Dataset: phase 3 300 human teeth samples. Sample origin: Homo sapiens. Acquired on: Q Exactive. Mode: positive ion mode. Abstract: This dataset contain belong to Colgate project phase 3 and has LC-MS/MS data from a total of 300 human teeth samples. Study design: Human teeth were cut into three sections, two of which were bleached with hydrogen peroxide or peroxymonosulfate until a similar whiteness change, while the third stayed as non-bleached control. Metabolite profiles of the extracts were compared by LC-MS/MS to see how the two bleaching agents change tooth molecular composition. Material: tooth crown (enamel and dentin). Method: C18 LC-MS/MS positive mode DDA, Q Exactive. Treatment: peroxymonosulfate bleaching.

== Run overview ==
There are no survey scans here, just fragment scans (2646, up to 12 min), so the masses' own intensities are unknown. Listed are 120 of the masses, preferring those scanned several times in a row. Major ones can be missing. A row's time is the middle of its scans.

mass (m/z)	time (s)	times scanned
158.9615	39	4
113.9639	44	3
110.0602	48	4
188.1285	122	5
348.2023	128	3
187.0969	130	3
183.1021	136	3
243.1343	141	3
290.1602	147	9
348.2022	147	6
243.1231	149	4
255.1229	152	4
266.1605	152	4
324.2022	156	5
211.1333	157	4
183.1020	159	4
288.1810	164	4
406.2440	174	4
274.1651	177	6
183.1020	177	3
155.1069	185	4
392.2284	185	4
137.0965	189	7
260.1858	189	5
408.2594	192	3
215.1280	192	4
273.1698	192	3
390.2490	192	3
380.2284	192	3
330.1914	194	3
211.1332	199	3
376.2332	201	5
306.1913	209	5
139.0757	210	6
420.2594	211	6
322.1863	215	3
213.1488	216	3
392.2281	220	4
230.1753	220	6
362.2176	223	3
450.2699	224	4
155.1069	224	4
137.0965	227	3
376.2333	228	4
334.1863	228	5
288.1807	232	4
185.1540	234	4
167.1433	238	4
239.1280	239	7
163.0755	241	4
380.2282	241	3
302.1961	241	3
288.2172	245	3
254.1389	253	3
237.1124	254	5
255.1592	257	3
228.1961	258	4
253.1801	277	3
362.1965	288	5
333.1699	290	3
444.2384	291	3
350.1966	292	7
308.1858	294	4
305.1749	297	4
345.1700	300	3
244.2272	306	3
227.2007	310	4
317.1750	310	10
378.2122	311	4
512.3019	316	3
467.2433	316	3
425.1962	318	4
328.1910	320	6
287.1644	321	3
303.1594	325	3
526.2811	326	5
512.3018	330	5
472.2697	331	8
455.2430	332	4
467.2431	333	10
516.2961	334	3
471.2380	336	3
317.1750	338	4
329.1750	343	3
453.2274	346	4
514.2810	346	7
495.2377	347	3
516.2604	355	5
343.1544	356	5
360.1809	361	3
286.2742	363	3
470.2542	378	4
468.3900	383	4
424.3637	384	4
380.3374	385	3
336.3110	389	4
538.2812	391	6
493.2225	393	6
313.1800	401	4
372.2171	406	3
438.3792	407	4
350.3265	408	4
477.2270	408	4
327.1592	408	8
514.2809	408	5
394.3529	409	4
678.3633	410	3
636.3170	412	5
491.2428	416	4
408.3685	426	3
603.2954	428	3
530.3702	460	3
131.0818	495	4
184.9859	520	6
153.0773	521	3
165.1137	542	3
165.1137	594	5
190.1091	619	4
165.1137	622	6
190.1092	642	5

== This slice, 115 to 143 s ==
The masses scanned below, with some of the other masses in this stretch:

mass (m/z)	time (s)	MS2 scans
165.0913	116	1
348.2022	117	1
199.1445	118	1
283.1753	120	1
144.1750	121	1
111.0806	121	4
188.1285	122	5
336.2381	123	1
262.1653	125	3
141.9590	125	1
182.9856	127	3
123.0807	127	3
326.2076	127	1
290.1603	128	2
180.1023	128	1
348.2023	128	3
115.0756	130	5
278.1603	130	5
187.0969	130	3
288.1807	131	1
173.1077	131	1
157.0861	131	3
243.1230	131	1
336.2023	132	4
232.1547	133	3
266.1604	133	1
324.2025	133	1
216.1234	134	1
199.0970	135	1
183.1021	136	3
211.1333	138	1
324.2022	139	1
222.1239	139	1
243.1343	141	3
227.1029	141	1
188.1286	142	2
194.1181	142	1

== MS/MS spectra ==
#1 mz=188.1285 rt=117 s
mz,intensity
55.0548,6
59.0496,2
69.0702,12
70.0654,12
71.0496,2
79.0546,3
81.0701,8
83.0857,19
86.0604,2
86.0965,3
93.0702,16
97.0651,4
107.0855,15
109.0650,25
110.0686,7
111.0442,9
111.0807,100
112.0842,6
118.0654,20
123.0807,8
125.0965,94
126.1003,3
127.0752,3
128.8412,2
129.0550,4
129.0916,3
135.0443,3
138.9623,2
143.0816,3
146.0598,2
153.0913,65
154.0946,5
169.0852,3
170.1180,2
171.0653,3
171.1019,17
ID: Likely formula C9H14O3 ([M+NH4]+, ion C9H18NO3+). Confidence 0.93. Class: Lactones.
Peaks: m/z 55.0548 C4H7+; m/z 69.0702 C5H9+; m/z 81.0701 C6H9+; m/z 83.0857 C6H11+; m/z 93.0702 C7H9+; m/z 107.0855 C8H11+; m/z 109.0650 C7H9O+; m/z 111.0442 C6H7O2+; m/z 111.0807 C7H11O+ (C2H7NO2 lost); m/z 125.0965 C8H13O+ (CH5NO2 lost); m/z 153.0913 C9H13O2+ (H2O + NH3 lost); m/z 171.1019 C9H15O3+ (NH3 lost)
Ranked candidates for C9H14O3 [M+NH4]+: 5-acetyl-4,4,5-trimethyloxolan-2-one, CC(=O)C1(C)OC(=O)CC1(C)C, p=6%; 7-acetyl-7-methyloxepan-2-one, CC(=O)C1(C)CCCCC(=O)O1, p=4%; none of these, p=90%

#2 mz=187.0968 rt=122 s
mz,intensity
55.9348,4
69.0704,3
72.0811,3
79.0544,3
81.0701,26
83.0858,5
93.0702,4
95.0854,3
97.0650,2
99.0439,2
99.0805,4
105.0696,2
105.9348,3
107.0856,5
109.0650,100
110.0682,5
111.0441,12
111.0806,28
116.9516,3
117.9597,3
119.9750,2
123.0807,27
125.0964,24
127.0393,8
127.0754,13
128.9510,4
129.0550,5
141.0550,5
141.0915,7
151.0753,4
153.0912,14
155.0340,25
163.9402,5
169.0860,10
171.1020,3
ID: Composition C9H15O4+; not identified further. Confidence 0.99.
Peaks: m/z 81.0701 C6H9+; m/z 83.0858 C6H11+; m/z 93.0702 C7H9+ (C2H6O4 lost); m/z 99.0805 C6H11O+ (C3H4O3 lost); m/z 107.0856 C8H11+ (CH4O4 lost); m/z 109.0650 C7H9O+ (C2H6O3 lost); m/z 111.0441 C6H7O2+ (C3H8O2 lost); m/z 111.0806 C7H11O+ (C2H4O3 lost); m/z 125.0964 C8H13O+ (CH2O3 lost); m/z 127.0393 C6H7O3+ (C3H8O lost); m/z 127.0754 C7H11O2+ (C2H4O2 lost); m/z 129.0550 C6H9O3+ (C3H6O lost); m/z 141.0550 C7H9O3+ (C2H6O lost); m/z 141.0915 C8H13O2+ (CH2O2 lost); m/z 151.0753 C9H11O2+ (2 H2O lost); m/z 169.0860 C9H13O3+ (H2O lost)

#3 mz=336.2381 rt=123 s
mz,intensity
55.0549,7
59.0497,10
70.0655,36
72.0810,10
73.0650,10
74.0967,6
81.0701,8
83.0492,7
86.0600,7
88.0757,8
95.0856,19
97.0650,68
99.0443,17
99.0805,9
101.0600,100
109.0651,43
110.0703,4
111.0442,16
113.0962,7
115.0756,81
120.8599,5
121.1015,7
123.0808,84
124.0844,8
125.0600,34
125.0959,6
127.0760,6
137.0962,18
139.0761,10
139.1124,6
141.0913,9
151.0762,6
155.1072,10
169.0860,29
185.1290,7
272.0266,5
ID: Composition C16H34NO6+; not identified further. Confidence 0.94.
Peaks: m/z 55.0549 C4H7+; m/z 59.0497 C3H7O+; m/z 73.0650 C4H9O+; m/z 81.0701 C6H9+; m/z 83.0492 C5H7O+; m/z 95.0856 C7H11+; m/z 97.0650 C6H9O+; m/z 99.0443 C5H7O2+; m/z 99.0805 C6H11O+; m/z 101.0600 C5H9O2+; m/z 109.0651 C7H9O+; m/z 111.0442 C6H7O2+; m/z 113.0962 C7H13O+; m/z 115.0756 C6H11O2+; m/z 121.1015 C9H13+; m/z 125.0600 C7H9O2+; m/z 125.0959 C8H13O+; m/z 127.0760 C7H11O2+; m/z 137.0962 C9H13O+; m/z 139.0761 C8H11O2+; m/z 139.1124 C9H15O+; m/z 141.0913 C8H13O2+; m/z 151.0762 C9H11O2+; m/z 155.1072 C9H15O2+; m/z 169.0860 C9H13O3+

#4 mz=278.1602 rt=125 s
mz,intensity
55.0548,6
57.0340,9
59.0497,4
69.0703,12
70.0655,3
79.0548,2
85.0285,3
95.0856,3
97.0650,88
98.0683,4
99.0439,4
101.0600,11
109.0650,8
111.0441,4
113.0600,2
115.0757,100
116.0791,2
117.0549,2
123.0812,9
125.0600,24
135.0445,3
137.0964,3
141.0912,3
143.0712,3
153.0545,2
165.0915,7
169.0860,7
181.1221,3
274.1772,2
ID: Likely formula C12H20O6 ([M+NH4]+, ion C12H24NO6+). Confidence 0.92.
Peaks: m/z 55.0548 C4H7+; m/z 57.0340 C3H5O+; m/z 69.0703 C5H9+; m/z 97.0650 C6H9O+; m/z 99.0439 C5H7O2+; m/z 101.0600 C5H9O2+; m/z 109.0650 C7H9O+; m/z 111.0441 C6H7O2+; m/z 115.0757 C6H11O2+; m/z 125.0600 C7H9O2+; m/z 165.0915 C10H13O2+; m/z 169.0860 C9H13O3+

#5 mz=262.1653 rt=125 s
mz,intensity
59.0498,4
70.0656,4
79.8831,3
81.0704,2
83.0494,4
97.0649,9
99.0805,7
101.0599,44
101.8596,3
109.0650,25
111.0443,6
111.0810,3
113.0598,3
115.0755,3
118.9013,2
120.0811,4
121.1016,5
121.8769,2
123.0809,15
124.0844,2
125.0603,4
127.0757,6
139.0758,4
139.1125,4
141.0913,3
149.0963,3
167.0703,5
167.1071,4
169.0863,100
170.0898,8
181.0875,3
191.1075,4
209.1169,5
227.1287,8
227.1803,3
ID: Likely formula C12H20O5 ([M+NH4]+, ion C12H24NO5+). Confidence 0.96.
Peaks: m/z 59.0498 C3H7O+; m/z 97.0649 C6H9O+; m/z 99.0805 C6H11O+; m/z 101.0599 C5H9O2+; m/z 109.0650 C7H9O+; m/z 111.0443 C6H7O2+; m/z 121.1016 C9H13+; m/z 127.0757 C7H11O2+; m/z 139.1125 C9H15O+; m/z 167.0703 C9H11O3+; m/z 167.1071 C10H15O2+; m/z 169.0863 C9H13O3+; m/z 191.1075 C12H15O2+; m/z 209.1169 C12H17O3+ (2 H2O + NH3 lost); m/z 227.1287 C12H19O4+ (H2O + NH3 lost)

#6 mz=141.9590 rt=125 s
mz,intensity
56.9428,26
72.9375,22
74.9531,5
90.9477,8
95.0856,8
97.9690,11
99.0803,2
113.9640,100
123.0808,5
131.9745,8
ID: Probably not a sample metabolite as such: iron adduct ion, FeC3H4NO2+. Confidence 0.97.

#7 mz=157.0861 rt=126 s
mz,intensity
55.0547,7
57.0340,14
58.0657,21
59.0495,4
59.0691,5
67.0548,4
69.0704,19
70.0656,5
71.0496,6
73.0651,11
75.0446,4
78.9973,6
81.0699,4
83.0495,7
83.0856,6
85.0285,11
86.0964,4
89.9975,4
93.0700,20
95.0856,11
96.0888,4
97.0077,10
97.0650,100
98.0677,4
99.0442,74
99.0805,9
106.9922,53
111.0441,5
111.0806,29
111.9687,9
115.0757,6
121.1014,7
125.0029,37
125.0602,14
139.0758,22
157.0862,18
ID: Composition C8H13O3+; not identified further. Confidence 1.00.
Peaks: m/z 55.0547 C4H7+; m/z 57.0340 C3H5O+; m/z 59.0495 C3H7O+ (C5H6O2 lost); m/z 69.0704 C5H9+ (C3H4O3 lost); m/z 71.0496 C4H7O+ (C4H6O2 lost); m/z 73.0651 C4H9O+ (C4H4O2 lost); m/z 81.0699 C6H9+ (C2H4O3 lost); m/z 83.0495 C5H7O+ (C3H6O2 lost); m/z 83.0856 C6H11+ (C2H2O3 lost); m/z 85.0285 C4H5O2+ (C4H8O lost); m/z 93.0700 C7H9+ (CH2O2 + H2O lost); m/z 95.0856 C7H11+ (CH2O3 lost); m/z 97.0650 C6H9O+ (C2H4O2 lost); m/z 99.0442 C5H7O2+ (C3H6O lost); m/z 99.0805 C6H11O+ (C2H2O2 lost); m/z 111.0441 C6H7O2+ (C2H6O lost); m/z 111.0806 C7H11O+ (CH2O2 lost); m/z 115.0757 C6H11O2+ (C2H2O lost); m/z 125.0602 C7H9O2+ (CH4O lost); m/z 139.0758 C8H11O2+ (H2O lost); m/z 157.0862 C8H13O3+ (precursor)

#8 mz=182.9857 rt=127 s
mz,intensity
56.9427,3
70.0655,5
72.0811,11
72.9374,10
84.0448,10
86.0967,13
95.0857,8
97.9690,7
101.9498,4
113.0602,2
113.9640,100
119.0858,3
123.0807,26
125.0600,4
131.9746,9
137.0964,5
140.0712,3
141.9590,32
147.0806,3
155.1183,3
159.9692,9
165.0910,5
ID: Probably not a sample metabolite as such: iron adduct ion, FeC5H7N2O2+. Confidence 0.70.

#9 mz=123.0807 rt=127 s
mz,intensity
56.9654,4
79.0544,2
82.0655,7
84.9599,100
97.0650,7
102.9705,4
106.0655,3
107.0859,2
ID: Composition C8H11O+; not identified further. May be an in-source fragment. Some main peaks are unassigned, so the spectrum may be mixed.

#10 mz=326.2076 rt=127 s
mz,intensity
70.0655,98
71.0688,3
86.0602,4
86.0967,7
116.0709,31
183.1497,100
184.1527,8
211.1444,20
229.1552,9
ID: Likely formula C16H27N3O4 ([M+H]+, ion C16H28N3O4+). Confidence 0.99. Class: Carboxylic acids and derivatives.
Peaks: m/z 70.0655 C4H8N+; m/z 86.0967 C5H12N+; m/z 116.0709 C5H10NO2+; m/z 183.1497 C10H19N2O+; m/z 211.1444 C11H19N2O2+; m/z 229.1552 C11H21N2O3+ (C5H7NO lost)
Ranked candidates for C16H27N3O4 [M+H]+: Pro-Leu-Pro, CC(C)CC(NC(=O)C1CCCN1)C(=O)N1CCCC1C(=O)O, p=21%; Pro-Ile-Pro, CCC(C)C(NC(=O)C1CCCN1)C(=O)N1CCCC1C(=O)O, p=18%; none of these, p=61%

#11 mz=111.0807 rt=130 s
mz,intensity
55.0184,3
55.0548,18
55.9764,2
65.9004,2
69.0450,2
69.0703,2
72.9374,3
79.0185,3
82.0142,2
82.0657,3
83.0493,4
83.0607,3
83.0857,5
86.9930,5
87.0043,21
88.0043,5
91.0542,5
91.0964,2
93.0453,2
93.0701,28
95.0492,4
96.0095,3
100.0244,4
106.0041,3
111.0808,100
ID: Likely formula C7H10O ([M+H]+, ion C7H11O+). Confidence 0.71.
Peaks: m/z 55.0184 C3H3O+ (C4H8 lost); m/z 55.0548 C4H7+ (C3H4O lost); m/z 69.0703 C5H9+ (C2H2O lost); m/z 83.0493 C5H7O+ (C2H4 lost); m/z 83.0857 C6H11+ (CO lost); m/z 93.0701 C7H9+ (H2O lost); m/z 95.0492 C6H7O+ (CH4 lost); m/z 111.0808 C7H11O+ (precursor)

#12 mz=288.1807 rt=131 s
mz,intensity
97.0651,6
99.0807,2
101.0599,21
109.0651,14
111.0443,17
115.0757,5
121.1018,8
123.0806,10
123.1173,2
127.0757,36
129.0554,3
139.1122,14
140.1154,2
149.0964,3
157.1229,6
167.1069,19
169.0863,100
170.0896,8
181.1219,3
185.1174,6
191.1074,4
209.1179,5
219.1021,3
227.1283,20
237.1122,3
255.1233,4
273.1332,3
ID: Likely formula C14H22O5 ([M+NH4]+, ion C14H26NO5+). Confidence 0.76.
Peaks: m/z 97.0651 C6H9O+; m/z 101.0599 C5H9O2+; m/z 109.0651 C7H9O+; m/z 111.0443 C6H7O2+; m/z 115.0757 C6H11O2+; m/z 121.1018 C9H13+; m/z 127.0757 C7H11O2+; m/z 139.1122 C9H15O+; m/z 157.1229 C9H17O2+; m/z 167.1069 C10H15O2+; m/z 169.0863 C9H13O3+; m/z 185.1174 C10H17O3+; m/z 209.1179 C12H17O3+; m/z 227.1283 C12H19O4+ (C2H7NO lost)

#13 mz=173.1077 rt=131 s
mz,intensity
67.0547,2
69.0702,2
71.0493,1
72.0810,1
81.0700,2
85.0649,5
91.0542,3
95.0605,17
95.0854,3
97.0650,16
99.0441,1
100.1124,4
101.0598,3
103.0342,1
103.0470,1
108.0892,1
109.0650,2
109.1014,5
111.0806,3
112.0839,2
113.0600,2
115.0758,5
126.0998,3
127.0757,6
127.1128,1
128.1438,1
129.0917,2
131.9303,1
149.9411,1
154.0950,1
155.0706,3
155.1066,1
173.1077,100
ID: Composition C11H13N2+; not identified further.

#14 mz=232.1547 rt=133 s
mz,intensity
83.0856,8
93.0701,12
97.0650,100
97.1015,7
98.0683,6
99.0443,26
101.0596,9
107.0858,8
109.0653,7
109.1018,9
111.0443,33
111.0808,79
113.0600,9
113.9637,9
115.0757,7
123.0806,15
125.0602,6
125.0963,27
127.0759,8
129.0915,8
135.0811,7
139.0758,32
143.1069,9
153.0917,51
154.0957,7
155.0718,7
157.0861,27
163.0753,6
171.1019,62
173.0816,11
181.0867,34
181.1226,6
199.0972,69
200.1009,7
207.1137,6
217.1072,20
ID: Likely formula C11H18O4 ([M+NH4]+, ion C11H22NO4+). Confidence 0.90.
Peaks: m/z 83.0856 C6H11+; m/z 93.0701 C7H9+; m/z 97.0650 C6H9O+; m/z 97.1015 C7H13+; m/z 99.0443 C5H7O2+; m/z 101.0596 C5H9O2+; m/z 107.0858 C8H11+; m/z 109.0653 C7H9O+; m/z 109.1018 C8H13+; m/z 111.0443 C6H7O2+; m/z 111.0808 C7H11O+; m/z 113.0600 C6H9O2+; m/z 115.0757 C6H11O2+; m/z 125.0602 C7H9O2+; m/z 125.0963 C8H13O+; m/z 127.0759 C7H11O2+; m/z 129.0915 C7H13O2+; m/z 135.0811 C9H11O+; m/z 139.0758 C8H11O2+; m/z 143.1069 C8H15O2+ (C3H7NO2 lost); m/z 153.0917 C9H13O2+; m/z 157.0861 C8H13O3+ (C3H9NO lost); m/z 171.1019 C9H15O3+ (C2H7NO lost); m/z 173.0816 C8H13O4+ (C3H9N lost)

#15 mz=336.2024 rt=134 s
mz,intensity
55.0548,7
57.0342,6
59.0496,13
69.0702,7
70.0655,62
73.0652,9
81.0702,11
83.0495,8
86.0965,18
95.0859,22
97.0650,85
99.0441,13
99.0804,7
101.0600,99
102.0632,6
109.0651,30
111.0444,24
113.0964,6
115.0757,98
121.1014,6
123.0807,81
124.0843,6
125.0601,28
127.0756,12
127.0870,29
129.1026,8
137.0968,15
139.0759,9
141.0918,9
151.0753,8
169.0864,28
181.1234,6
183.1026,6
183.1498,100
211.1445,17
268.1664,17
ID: Composition C15H30NO7+; not identified further. Confidence 0.91.
Peaks: m/z 55.0548 C4H7+; m/z 57.0342 C3H5O+; m/z 59.0496 C3H7O+; m/z 69.0702 C5H9+; m/z 73.0652 C4H9O+; m/z 81.0702 C6H9+; m/z 83.0495 C5H7O+; m/z 95.0859 C7H11+; m/z 97.0650 C6H9O+; m/z 99.0441 C5H7O2+; m/z 99.0804 C6H11O+; m/z 101.0600 C5H9O2+; m/z 109.0651 C7H9O+; m/z 111.0444 C6H7O2+; m/z 113.0964 C7H13O+; m/z 115.0757 C6H11O2+; m/z 121.1014 C9H13+; m/z 125.0601 C7H9O2+; m/z 127.0756 C7H11O2+; m/z 137.0968 C9H13O+; m/z 139.0759 C8H11O2+; m/z 141.0918 C8H13O2+; m/z 151.0753 C9H11O2+; m/z 169.0864 C9H13O3+; m/z 181.1234 C11H17O2+; m/z 183.1026 C10H15O3+

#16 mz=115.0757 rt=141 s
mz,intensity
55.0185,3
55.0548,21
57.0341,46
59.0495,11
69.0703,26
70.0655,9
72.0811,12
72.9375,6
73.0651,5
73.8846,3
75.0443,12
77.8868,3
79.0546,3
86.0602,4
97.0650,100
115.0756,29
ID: Composition C6H11O2+; not identified further. Confidence 1.00.
Peaks: m/z 55.0548 C4H7+ (C2H4O2 lost); m/z 57.0341 C3H5O+ (C3H6O lost); m/z 59.0495 C3H7O+ (C3H4O lost); m/z 69.0703 C5H9+ (CH2O2 lost); m/z 73.0651 C4H9O+ (C2H2O lost); m/z 75.0443 C3H7O2+ (C3H4 lost); m/z 97.0650 C6H9O+ (H2O lost); m/z 115.0756 C6H11O2+ (precursor)

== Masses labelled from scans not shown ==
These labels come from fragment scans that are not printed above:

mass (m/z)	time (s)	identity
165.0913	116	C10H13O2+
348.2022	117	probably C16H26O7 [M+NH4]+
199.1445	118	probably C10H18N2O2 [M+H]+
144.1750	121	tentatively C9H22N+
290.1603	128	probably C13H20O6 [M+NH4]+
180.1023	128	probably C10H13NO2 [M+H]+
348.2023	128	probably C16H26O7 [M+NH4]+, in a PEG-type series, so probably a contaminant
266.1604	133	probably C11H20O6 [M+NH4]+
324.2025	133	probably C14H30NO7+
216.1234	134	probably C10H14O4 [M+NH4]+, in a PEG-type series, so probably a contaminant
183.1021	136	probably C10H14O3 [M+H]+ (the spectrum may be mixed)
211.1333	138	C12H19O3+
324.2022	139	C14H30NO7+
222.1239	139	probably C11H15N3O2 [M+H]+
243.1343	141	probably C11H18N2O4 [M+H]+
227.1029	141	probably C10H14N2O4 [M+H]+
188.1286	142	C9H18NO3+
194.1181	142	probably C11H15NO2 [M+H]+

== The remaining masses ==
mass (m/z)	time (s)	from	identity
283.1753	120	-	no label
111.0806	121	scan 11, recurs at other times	probably C7H10O [M+H]+ (perhaps background, or a peak's tail)
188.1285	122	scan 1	probably C9H14O3 [M+NH4]+
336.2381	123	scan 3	C16H34NO6+
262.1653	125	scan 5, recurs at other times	probably C12H20O5 [M+NH4]+ (perhaps background, or a peak's tail)
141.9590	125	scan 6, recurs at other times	probably an iron adduct ion (perhaps background, or a peak's tail)
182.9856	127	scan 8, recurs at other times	probably an iron adduct ion (perhaps background, or a peak's tail)
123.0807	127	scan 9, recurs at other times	probably C8H11O+ (the spectrum may be mixed) (perhaps background, or a peak's tail)
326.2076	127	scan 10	probably C16H27N3O4 [M+H]+
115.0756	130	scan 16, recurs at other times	C6H11O2+ (perhaps background, or a peak's tail)
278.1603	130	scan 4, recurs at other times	probably C12H20O6 [M+NH4]+ (perhaps background, or a peak's tail)
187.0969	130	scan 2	C9H15O4+
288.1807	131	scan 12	probably C14H22O5 [M+NH4]+
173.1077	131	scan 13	probably C11H13N2+
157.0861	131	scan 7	C8H13O3+
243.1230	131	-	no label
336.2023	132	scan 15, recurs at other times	C15H30NO7+ (perhaps background, or a peak's tail)
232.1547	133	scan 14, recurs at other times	probably C11H18O4 [M+NH4]+ (perhaps background, or a peak's tail)
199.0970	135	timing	probably [M+H]+ of the molecule that gives 216.1234 (C10H14O4), in a PEG-type series, so probably a contaminant

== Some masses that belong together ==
- At 134 s, 2 masses probably come from one molecule, C10H14O4, in a PEG-type series, so probably a contaminant: 216.1234 [M+NH4]+ and 199.0970 [M+H]+.